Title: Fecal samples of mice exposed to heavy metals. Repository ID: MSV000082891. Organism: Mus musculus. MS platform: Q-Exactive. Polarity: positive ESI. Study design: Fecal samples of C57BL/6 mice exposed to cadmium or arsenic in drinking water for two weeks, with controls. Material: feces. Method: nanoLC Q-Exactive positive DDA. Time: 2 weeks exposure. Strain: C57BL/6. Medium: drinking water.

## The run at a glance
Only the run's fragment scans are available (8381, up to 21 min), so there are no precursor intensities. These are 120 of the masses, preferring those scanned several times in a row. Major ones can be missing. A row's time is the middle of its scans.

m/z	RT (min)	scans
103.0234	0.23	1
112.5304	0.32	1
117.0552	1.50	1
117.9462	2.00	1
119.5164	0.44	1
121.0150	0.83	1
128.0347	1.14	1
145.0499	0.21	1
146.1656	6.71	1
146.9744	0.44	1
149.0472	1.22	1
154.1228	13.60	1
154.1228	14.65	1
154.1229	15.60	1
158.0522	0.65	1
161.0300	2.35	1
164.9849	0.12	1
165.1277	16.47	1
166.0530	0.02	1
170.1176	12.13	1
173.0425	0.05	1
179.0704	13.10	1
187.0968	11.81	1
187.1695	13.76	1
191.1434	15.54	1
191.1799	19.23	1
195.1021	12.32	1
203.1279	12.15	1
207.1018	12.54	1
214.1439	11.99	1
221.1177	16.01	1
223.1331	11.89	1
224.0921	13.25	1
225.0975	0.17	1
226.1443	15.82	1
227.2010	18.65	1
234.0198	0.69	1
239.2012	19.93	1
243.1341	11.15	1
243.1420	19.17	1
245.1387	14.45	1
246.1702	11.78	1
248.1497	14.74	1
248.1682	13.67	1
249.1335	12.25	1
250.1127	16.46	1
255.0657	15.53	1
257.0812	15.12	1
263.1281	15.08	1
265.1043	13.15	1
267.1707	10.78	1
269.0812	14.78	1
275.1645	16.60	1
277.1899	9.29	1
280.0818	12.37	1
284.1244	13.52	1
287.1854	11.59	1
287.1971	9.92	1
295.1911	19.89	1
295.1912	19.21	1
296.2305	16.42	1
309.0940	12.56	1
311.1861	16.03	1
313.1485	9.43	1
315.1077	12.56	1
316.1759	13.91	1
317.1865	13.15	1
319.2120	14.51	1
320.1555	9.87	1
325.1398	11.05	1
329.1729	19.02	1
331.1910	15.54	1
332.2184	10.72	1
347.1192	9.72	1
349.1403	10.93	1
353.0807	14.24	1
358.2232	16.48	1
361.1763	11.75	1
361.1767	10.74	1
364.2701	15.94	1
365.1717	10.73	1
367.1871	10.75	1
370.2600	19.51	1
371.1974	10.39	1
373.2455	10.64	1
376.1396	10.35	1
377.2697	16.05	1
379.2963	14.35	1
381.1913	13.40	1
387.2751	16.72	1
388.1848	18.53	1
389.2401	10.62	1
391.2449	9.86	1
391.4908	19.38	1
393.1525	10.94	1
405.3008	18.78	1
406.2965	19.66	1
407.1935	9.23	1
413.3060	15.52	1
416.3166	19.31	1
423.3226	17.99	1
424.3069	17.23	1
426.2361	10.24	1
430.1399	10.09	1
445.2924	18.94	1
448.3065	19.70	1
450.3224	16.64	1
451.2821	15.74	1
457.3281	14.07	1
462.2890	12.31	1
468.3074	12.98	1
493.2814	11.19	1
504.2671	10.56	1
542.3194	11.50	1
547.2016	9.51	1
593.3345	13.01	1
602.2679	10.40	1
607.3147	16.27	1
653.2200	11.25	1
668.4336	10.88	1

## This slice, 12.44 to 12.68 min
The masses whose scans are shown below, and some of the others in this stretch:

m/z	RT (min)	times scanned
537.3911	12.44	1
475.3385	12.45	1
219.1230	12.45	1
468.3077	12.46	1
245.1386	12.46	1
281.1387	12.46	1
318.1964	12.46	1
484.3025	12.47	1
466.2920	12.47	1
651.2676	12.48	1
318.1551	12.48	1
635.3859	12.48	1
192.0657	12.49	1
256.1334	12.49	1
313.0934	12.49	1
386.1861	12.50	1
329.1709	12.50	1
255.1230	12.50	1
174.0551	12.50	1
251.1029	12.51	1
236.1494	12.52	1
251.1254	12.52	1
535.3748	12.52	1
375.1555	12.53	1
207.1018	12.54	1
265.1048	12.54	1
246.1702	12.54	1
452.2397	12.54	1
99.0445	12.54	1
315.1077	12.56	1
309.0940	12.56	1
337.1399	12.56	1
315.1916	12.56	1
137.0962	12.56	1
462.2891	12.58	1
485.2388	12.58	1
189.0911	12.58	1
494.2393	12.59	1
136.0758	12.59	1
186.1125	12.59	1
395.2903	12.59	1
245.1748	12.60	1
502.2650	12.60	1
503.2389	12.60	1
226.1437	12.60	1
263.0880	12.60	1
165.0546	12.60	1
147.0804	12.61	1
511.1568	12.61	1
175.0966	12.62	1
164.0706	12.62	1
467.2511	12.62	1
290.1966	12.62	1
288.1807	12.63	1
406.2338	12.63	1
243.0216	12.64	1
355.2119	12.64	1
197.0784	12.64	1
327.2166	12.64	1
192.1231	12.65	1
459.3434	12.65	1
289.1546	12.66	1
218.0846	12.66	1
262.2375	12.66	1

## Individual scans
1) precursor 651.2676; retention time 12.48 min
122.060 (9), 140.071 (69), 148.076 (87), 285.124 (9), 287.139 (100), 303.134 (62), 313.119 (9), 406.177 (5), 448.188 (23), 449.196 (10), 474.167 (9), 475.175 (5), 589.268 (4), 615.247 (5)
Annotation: Ion C33H39N4O10+, likely [M+H]+ of C33H38N4O10; structure open.
Peak assignments: m/z 122.060 C7H8NO+; m/z 140.071 C7H10NO2+; m/z 148.076 C9H10NO+; m/z 285.124 C16H17N2O3+; m/z 313.119 C17H17N2O4+; m/z 406.177 C23H24N3O4+; m/z 448.188 C25H26N3O5+; m/z 449.196 C22H29N2O8+; m/z 474.167 C26H24N3O6+; m/z 475.175 C23H27N2O9+; m/z 589.268 C32H37N4O7+; m/z 615.247 C33H35N4O8+

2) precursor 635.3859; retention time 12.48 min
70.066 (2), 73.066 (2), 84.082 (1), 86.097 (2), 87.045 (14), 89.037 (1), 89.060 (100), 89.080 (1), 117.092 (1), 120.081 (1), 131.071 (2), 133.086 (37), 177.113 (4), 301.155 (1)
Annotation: Likely HO-PEG14-OH, OCCOCCOCCOCCOCCOCCOCCOCCOCCOCCOCCOCCOCCOCCO (C28H58O15, [M+H]+).
Peak assignments: m/z 87.045 C4H7O2+; m/z 89.060 C4H9O2+; m/z 133.086 C6H13O3+
Possible structures for C28H58O15 [M+H]+ (probability): HO-PEG14-OH, OCCOCCOCCOCCOCCOCCOCCOCCOCCOCCOCCOCCOCCOCCO (83%); none of these (17%)

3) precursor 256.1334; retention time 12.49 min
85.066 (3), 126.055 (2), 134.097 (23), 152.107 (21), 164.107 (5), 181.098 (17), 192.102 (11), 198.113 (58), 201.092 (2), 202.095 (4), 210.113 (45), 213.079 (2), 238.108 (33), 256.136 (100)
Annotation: Low-mass fragments fit 134.097 C9H12N+, 85.066 C5H9O+.

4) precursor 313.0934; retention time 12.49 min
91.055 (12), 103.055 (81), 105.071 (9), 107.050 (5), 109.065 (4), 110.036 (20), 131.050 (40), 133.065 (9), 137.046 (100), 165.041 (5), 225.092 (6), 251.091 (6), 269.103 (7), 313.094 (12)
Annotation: Tentative formulas, best first: C15H13N4O4+, score 0.72. The first would be C15H12N4O4 as [M+H]+. If C15H13N4O4+: fragment formulas: 165.041 C6H5N4O2+, 137.046 C5H5N4O+, 133.065 C9H9O+, 131.050 C9H7O+, 110.036 C4H4N3O+, 107.050 C7H7O+, 105.071 C8H9+, 103.055 C8H7+, 91.055 C7H7+.

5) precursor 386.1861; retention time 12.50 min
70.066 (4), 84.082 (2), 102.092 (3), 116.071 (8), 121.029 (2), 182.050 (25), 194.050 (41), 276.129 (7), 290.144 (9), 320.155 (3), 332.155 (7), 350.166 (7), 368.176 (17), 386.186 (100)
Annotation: Precursor loses H2O to 368.176, 2 H2O to 350.166, 3 H2O to 332.155. Low-mass fragments fit 116.071 C5H10NO2+, 102.092 C5H12NO+, 70.066 C4H8N+.

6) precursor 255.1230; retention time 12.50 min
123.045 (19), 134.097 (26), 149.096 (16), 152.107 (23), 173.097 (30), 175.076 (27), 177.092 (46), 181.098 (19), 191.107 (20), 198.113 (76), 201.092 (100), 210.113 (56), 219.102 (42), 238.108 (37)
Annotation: Best ion formula, uncertain: C13H19O5+. A better scan would help confirm this.
Peak assignments: m/z 123.045 C7H7O2+; m/z 149.096 C10H13O+; m/z 173.097 C12H13O+; m/z 175.076 C11H11O2+; m/z 177.092 C11H13O2+; m/z 191.107 C12H15O2+; m/z 201.092 C13H13O2+; m/z 219.102 C13H15O3+

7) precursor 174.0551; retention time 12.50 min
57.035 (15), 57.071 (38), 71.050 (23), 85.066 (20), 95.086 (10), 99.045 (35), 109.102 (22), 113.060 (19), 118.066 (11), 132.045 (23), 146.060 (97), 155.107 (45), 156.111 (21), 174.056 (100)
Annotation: Ion C10H8NO2+, likely [M+H]+ of C10H7NO2; structure open.

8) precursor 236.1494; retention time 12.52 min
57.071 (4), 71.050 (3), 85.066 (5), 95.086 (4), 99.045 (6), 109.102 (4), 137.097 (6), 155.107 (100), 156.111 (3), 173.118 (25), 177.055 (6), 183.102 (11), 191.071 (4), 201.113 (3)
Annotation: Best ion formula, uncertain: C10H22NO5+.
Peak assignments: m/z 85.066 C5H9O+; m/z 99.045 C5H7O2+; m/z 109.102 C8H13+; m/z 137.097 C9H13O+; m/z 155.107 C9H15O2+; m/z 173.118 C9H17O3+; m/z 183.102 C10H15O3+

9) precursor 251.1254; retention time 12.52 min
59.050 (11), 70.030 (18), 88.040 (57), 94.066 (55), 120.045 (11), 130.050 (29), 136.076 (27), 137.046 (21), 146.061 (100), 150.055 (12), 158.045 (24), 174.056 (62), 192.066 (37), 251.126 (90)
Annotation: Best ion formula, uncertain: C12H20NaO4+. A better scan would help confirm this. Much of the strong signal is not assigned to this ion.

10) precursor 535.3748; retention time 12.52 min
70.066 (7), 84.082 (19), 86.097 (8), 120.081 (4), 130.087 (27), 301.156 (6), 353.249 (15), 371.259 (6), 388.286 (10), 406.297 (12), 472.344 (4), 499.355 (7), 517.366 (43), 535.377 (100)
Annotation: Ion C30H51N2O6+, likely [M+H]+ of C30H50N2O6; structure open. Likely class: Steroids and steroid derivatives.
Peak assignments: m/z 70.066 C4H8N+; m/z 84.082 C5H10N+; m/z 86.097 C5H12N+; m/z 120.081 C8H10N+; m/z 130.087 C6H12NO2+; m/z 371.259 C24H35O3+; m/z 388.286 C24H38NO3+; m/z 406.297 C24H40NO4+; m/z 472.344 C29H46NO4+; m/z 499.355 C30H47N2O4+; m/z 517.366 C30H49N2O5+; m/z 535.377 precursor

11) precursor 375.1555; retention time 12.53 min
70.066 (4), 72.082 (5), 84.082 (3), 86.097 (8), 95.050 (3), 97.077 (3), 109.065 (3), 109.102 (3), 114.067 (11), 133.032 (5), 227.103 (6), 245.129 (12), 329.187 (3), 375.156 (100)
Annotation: Low-mass fragments fit 114.067 C4H8N3O+, 109.102 C8H13+, 109.065 C7H9O+, 97.077 C5H9N2+, 95.050 C6H7O+, 86.097 C5H12N+, 84.082 C5H10N+, 72.082 C4H10N+, 70.066 C4H8N+. Often a marker: 86.097 (leucine or isoleucine immonium), 84.082 (lysine or pipecolate immonium), 70.066 (proline immonium); isomers are possible.

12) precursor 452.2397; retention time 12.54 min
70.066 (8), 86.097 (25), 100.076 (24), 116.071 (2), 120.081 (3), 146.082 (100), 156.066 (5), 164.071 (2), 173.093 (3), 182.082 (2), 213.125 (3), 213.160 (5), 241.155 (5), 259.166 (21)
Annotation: Ion C22H34N3O7+, likely [M+H]+ of C22H33N3O7; structure open.
Peak assignments: m/z 70.066 C4H8N+; m/z 86.097 C5H12N+; m/z 100.076 C5H10NO+; m/z 146.082 C6H12NO3+; m/z 156.066 C7H10NO3+; m/z 213.160 C11H21N2O2+; m/z 241.155 C12H21N2O3+; m/z 259.166 C12H23N2O4+

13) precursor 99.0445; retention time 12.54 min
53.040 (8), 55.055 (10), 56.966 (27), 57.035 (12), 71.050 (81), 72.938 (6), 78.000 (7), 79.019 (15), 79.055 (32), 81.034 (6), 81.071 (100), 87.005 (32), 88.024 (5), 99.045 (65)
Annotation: Best ion formula, uncertain: C5H7O2+.

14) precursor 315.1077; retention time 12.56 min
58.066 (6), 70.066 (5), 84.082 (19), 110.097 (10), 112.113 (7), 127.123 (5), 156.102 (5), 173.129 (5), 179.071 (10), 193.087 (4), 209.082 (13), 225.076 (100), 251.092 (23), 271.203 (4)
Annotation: Precursor loses CH2O2 + H2O to 251.092. Low-mass fragments fit 156.102 C8H14NO2+, 112.113 C7H14N+, 110.097 C7H12N+, 84.082 C5H10N+, 70.066 C4H8N+. Often a marker: 84.082 (lysine or pipecolate immonium); isomers are possible.

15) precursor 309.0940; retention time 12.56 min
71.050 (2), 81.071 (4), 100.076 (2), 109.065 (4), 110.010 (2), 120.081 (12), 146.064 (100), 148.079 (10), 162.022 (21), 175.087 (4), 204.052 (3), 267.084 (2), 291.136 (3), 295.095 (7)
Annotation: Tentative formulas, best first: C11H21N2O4S2+, score 0.82. The first would be C11H20N2O4S2 as [M+H]+. If C11H21N2O4S2+: assigned product ions: 175.087 C10H11N2O+, 162.022 C5H8NO3S+, 148.079 C6H14NOS+, 146.064 C6H12NOS+, 120.081 C8H10N+, 81.071 C6H9+.

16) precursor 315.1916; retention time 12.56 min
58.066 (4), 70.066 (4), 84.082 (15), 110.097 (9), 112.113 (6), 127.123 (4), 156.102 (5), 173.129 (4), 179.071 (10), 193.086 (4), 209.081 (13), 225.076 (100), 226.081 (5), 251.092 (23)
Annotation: Low-mass fragments fit 112.113 C7H14N+, 110.097 C7H12N+, 84.082 C5H10N+.

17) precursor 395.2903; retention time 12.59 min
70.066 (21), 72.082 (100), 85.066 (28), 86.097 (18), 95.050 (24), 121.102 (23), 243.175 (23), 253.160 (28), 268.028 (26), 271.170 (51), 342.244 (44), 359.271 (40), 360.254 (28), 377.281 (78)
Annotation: Ion C22H39N2O4+, likely [M+H]+ of C22H38N2O4; structure open. A better scan would help confirm this.
Peak assignments: m/z 70.066 C4H8N+; m/z 72.082 C4H10N+; m/z 85.066 C5H9O+; m/z 86.097 C5H12N+; m/z 95.050 C6H7O+; m/z 121.102 C9H13+; m/z 342.244 C22H32NO2+; m/z 359.271 C22H35N2O2+; m/z 360.254 C22H34NO3+; m/z 377.281 C22H37N2O3+

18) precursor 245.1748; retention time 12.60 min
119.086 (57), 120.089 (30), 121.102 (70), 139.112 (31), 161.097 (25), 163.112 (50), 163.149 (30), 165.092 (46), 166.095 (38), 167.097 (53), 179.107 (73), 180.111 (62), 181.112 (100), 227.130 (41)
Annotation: Low-mass fragments fit 139.112 C9H15O+.

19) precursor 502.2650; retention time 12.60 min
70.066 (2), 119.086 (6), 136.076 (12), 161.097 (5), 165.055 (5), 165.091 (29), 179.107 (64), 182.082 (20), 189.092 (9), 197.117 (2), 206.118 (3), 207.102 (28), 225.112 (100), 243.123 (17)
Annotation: Best ion formula, uncertain: C24H40NO10+. This ion alone may not settle the call.
Peak assignments: m/z 119.086 C9H11+; m/z 136.076 C8H10NO+; m/z 161.097 C11H13O+; m/z 165.055 C9H9O3+; m/z 165.091 C10H13O2+; m/z 179.107 C11H15O2+; m/z 182.082 C9H12NO3+; m/z 189.092 C12H13O2+; m/z 207.102 C12H15O3+; m/z 225.112 C12H17O4+; m/z 243.123 C12H19O5+

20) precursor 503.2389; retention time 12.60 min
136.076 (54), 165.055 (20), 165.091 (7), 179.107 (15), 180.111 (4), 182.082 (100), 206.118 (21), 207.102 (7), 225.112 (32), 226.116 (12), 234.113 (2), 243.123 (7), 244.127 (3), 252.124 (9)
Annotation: The ion is C26H35N2O8+.
Peak assignments: m/z 136.076 C8H10NO+; m/z 165.055 C9H9O3+; m/z 165.091 C10H13O2+; m/z 179.107 C11H15O2+; m/z 182.082 C9H12NO3+; m/z 206.118 C12H16NO2+; m/z 207.102 C12H15O3+; m/z 225.112 C12H17O4+; m/z 243.123 C12H19O5+; m/z 252.124 C13H18NO4+

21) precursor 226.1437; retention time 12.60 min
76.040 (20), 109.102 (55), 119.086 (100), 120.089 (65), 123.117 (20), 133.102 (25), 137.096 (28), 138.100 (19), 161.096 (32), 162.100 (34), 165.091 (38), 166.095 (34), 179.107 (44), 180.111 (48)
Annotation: Ion C12H20NO3+, likely [M+H]+ of C12H19NO3; structure open.
Peak assignments: m/z 76.040 C2H6NO2+; m/z 109.102 C8H13+; m/z 119.086 C9H11+; m/z 123.117 C9H15+; m/z 133.102 C10H13+; m/z 137.096 C9H13O+; m/z 161.096 C11H13O+; m/z 165.091 C10H13O2+; m/z 179.107 C11H15O2+

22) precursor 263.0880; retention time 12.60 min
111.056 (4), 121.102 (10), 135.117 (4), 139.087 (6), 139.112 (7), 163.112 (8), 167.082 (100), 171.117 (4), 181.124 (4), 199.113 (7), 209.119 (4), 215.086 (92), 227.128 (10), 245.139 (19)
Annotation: [M+H]+ of C10H18N2O2S2; a weak lead is 3,6-bis(2-methylsulfanylethyl)piperazine-2,5-dione, CSCCC1NC(=O)C(CCSC)NC1=O or something close to it.
Peak assignments: m/z 121.102 C9H13+; m/z 139.087 C7H11N2O+; m/z 139.112 C9H15O+; m/z 167.082 C8H11N2O2+; m/z 215.086 C9H15N2O2S+
Possible structures for C10H18N2O2S2 [M+H]+ (probability): 3,6-bis(2-methylsulfanylethyl)piperazine-2,5-dione, CSCCC1NC(=O)C(CCSC)NC1=O (29%); none of these (71%)

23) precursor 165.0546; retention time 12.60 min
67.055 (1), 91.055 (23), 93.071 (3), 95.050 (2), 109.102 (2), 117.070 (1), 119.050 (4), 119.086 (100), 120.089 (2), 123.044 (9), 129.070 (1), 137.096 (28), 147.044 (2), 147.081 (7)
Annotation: Best ion formula, uncertain: C9H9O3+. Much of the strong signal is not assigned to this ion.

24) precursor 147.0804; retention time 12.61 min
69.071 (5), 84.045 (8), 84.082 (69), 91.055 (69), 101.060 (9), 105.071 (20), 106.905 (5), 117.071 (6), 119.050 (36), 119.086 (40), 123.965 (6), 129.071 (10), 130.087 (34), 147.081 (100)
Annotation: Precursor loses H2O to 129.071, CO to 119.086, C2H4 to 119.050, C2H2O to 105.071. Low-mass fragments fit 129.071 C10H9+, 119.086 C9H11+, 117.071 C9H9+, 105.071 C8H9+, 91.055 C7H7+, 84.082 C5H10N+, 69.071 C5H9+. Often a marker: 91.055 (benzyl or tropylium), 84.082 (lysine or pipecolate immonium); isomers are possible.

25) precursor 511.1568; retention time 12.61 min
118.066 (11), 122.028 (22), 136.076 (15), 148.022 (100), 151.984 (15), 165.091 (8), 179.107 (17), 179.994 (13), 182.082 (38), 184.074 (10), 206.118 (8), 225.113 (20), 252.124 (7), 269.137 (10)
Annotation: Low-mass fragments fit 136.076 C8H10NO+, 118.066 C8H8N+. Often a marker: 136.076 (tyrosine immonium); isomers are possible.

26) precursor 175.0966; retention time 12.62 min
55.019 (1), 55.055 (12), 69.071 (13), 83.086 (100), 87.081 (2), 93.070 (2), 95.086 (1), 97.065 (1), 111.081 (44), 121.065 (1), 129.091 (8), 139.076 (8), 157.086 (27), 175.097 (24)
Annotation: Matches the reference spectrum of Suberic acid. Formula C8H14O4, ion [M+H]+, structure O=C(O)CCCCCCC(=O)O.
Peak assignments: m/z 55.019 C3H3O+; m/z 55.055 C4H7+; m/z 69.071 C5H9+; m/z 83.086 C6H11+; m/z 87.081 C5H11O+; m/z 93.070 C7H9+; m/z 95.086 C7H11+; m/z 97.065 C6H9O+; m/z 111.081 C7H11O+; m/z 121.065 C8H9O+; m/z 129.091 C7H13O2+; m/z 139.076 C8H11O2+; m/z 157.086 C8H13O3+; m/z 175.097 precursor

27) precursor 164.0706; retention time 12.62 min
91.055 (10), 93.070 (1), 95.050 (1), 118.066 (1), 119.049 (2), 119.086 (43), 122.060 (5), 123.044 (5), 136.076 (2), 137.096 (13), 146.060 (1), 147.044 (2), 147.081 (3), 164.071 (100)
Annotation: Best ion formula, uncertain: C9H10NO2+. This ion alone may not settle the call.

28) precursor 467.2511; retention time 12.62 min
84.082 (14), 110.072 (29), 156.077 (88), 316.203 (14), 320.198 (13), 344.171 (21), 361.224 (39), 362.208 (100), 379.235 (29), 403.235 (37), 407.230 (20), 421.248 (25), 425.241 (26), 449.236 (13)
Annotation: Precursor loses C2H2O to 425.241, C2H4O2 to 407.230, CH2O2 + H2O to 403.235. Low-mass fragments fit 156.077 C6H10N3O2+, 110.072 C5H8N3+, 84.082 C5H10N+. Often a marker: 110.072 (histidine immonium); isomers are possible. Tentative formulas, best first: C22H35N4O7+, score 0.43.

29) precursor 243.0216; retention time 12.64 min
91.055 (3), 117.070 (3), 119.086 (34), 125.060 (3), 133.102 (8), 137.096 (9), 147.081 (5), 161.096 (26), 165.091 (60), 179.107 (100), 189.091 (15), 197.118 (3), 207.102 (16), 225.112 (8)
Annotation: Unassigned.

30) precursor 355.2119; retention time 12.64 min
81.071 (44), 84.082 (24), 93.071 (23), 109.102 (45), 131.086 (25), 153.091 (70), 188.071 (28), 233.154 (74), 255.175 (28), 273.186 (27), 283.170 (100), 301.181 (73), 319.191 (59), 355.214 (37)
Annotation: Formula only (level 4): ion C19H31O6+; adduct uncertain.
Peak assignments: m/z 81.071 C6H9+; m/z 93.071 C7H9+; m/z 109.102 C8H13+; m/z 131.086 C10H11+; m/z 153.091 C9H13O2+; m/z 233.154 C15H21O2+; m/z 255.175 C18H23O+; m/z 273.186 C18H25O2+; m/z 283.170 C19H23O2+; m/z 301.181 C19H25O3+; m/z 319.191 C19H27O4+; m/z 355.214 precursor

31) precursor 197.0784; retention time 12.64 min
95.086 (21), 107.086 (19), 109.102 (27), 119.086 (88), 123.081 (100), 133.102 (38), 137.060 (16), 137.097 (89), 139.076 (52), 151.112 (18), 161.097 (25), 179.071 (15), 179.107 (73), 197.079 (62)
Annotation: Appears at about the same time as scan 26, and the two masses fit one molecule, C8H14O4, as [M+H]+ there and [M+Na]+ here. So this ion is probably C8H14NaO4+.

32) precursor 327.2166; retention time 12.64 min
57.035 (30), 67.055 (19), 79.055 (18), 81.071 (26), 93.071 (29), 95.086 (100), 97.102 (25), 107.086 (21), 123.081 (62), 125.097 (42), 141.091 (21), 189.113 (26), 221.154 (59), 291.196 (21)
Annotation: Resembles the [M+H-H2O]+ spectrum of FA 18:3;O2 (m/z 293.2111); the precursor differs by +H2O2. That gives C18H31O5+. The link is tentative.
Peak assignments: m/z 57.035 C3H5O+; m/z 67.055 C5H7+; m/z 79.055 C6H7+; m/z 81.071 C6H9+; m/z 93.071 C7H9+; m/z 95.086 C7H11+; m/z 97.102 C7H13+; m/z 107.086 C8H11+; m/z 123.081 C8H11O+; m/z 125.097 C8H13O+; m/z 141.091 C8H13O2+

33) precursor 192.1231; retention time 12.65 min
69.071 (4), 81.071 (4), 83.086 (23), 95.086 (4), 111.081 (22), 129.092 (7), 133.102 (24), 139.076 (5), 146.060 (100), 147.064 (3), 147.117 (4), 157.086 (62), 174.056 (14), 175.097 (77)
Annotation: Comes out with scan 26, and the two masses fit one molecule, C8H14O4, as [M+H]+ there and [M+NH4]+ here. The ion is then C8H18NO4+.
Peak assignments: m/z 83.086 C6H11+; m/z 111.081 C7H11O+; m/z 129.092 C7H13O2+; m/z 139.076 C8H11O2+; m/z 157.086 C8H13O3+; m/z 175.097 C8H15O4+

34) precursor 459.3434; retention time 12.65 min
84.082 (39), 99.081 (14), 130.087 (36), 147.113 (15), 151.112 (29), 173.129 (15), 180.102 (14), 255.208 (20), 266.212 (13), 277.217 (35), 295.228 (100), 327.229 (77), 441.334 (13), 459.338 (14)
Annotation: Best ion formula, uncertain: C24H47N2O6+. The call may need more than this one scan.
Peak assignments: m/z 84.082 C5H10N+; m/z 99.081 C6H11O+; m/z 130.087 C6H12NO2+; m/z 147.113 C6H15N2O2+; m/z 151.112 C10H15O+; m/z 173.129 C8H17N2O2+; m/z 180.102 C10H14NO2+; m/z 255.208 C14H27N2O2+; m/z 266.212 C16H28NO2+; m/z 295.228 C18H31O3+; m/z 327.229 C17H31N2O4+; m/z 441.334 C24H45N2O5+

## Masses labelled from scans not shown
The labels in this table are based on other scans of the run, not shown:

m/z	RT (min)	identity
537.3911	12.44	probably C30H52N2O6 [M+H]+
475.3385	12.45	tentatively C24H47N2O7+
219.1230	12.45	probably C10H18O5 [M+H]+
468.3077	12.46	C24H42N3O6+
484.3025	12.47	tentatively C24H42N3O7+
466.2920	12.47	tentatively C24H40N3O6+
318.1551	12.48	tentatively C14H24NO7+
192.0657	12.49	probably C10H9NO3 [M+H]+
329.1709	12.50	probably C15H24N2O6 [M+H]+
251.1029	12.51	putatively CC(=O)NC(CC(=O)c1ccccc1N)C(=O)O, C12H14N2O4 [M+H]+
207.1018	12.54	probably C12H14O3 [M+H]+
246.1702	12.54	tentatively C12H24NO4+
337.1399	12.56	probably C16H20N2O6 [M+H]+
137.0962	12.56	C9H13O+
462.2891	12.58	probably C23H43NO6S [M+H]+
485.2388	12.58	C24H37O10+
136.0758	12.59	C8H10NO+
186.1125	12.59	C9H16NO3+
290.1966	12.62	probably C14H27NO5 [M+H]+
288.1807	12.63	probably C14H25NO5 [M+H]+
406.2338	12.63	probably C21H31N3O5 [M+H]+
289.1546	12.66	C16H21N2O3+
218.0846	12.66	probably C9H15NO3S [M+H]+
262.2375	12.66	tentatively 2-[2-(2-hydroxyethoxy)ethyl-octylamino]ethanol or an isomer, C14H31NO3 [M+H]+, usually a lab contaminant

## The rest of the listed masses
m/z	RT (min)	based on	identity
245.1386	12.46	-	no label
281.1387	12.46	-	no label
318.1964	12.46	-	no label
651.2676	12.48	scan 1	probably C33H38N4O10 [M+H]+
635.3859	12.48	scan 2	likely HO-PEG14-OH, C28H58O15 [M+H]+, usually a lab contaminant
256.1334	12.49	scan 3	no label
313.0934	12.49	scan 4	no label
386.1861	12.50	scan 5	no label
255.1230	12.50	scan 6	tentatively C13H19O5+
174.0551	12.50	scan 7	probably C10H7NO2 [M+H]+
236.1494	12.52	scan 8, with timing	probably [M+NH4]+ of the molecule that gives 219.1230 (C10H18O5)
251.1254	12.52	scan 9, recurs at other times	tentatively C12H20NaO4+ (the spectrum may be mixed) (perhaps background, or a peak's tail)
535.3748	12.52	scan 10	probably C30H50N2O6 [M+H]+
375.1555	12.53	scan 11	no label
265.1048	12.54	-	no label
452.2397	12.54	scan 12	probably C22H33N3O7 [M+H]+
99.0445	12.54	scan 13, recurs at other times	tentatively C5H7O2+ (perhaps background, or a peak's tail)
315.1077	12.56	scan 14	no label
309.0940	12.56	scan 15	no label
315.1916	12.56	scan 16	no label
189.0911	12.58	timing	probably [M+H-H2O]+ of the molecule that gives 207.1018 (C12H14O3)
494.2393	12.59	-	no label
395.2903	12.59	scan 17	probably C22H38N2O4 [M+H]+
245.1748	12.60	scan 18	no label
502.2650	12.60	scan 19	tentatively C24H40NO10+
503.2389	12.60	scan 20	C26H35N2O8+
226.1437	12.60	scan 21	probably C12H19NO3 [M+H]+
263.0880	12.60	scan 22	tentatively 3,6-bis(2-methylsulfanylethyl)piperazine-2,5-dione or an isomer, C10H18N2O2S2 [M+H]+
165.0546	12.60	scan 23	tentatively C9H9O3+ (the spectrum may be mixed)
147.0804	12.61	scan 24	no label
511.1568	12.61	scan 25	no label
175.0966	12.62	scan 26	putatively Suberic acid, C8H14O4 [M+H]+
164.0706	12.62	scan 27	tentatively C9H10NO2+
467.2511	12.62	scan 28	no label
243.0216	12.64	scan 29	no label
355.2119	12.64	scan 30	C19H31O6+
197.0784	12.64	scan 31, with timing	probably [M+Na]+ of the molecule that gives 175.0966 (putatively Suberic acid)
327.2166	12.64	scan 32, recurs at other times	C18H31O5+ (perhaps background, or a peak's tail)
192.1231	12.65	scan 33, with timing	probably [M+NH4]+ of the molecule that gives 175.0966 (putatively Suberic acid)
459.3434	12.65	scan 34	tentatively C24H47N2O6+

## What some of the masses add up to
- At 12.45 min, 2 masses probably come from one molecule, C10H18O5: 219.1230 [M+H]+ and 236.1494 [M+NH4]+.
- At 12.54 min, 2 masses probably come from one molecule, C12H14O3: 207.1018 [M+H]+ and 189.0911 [M+H-H2O]+.
- At 12.62 min, 3 masses probably come from one molecule, putatively Suberic acid (C8H14O4): 175.0966 [M+H]+, 197.0784 [M+Na]+ and 192.1231 [M+NH4]+.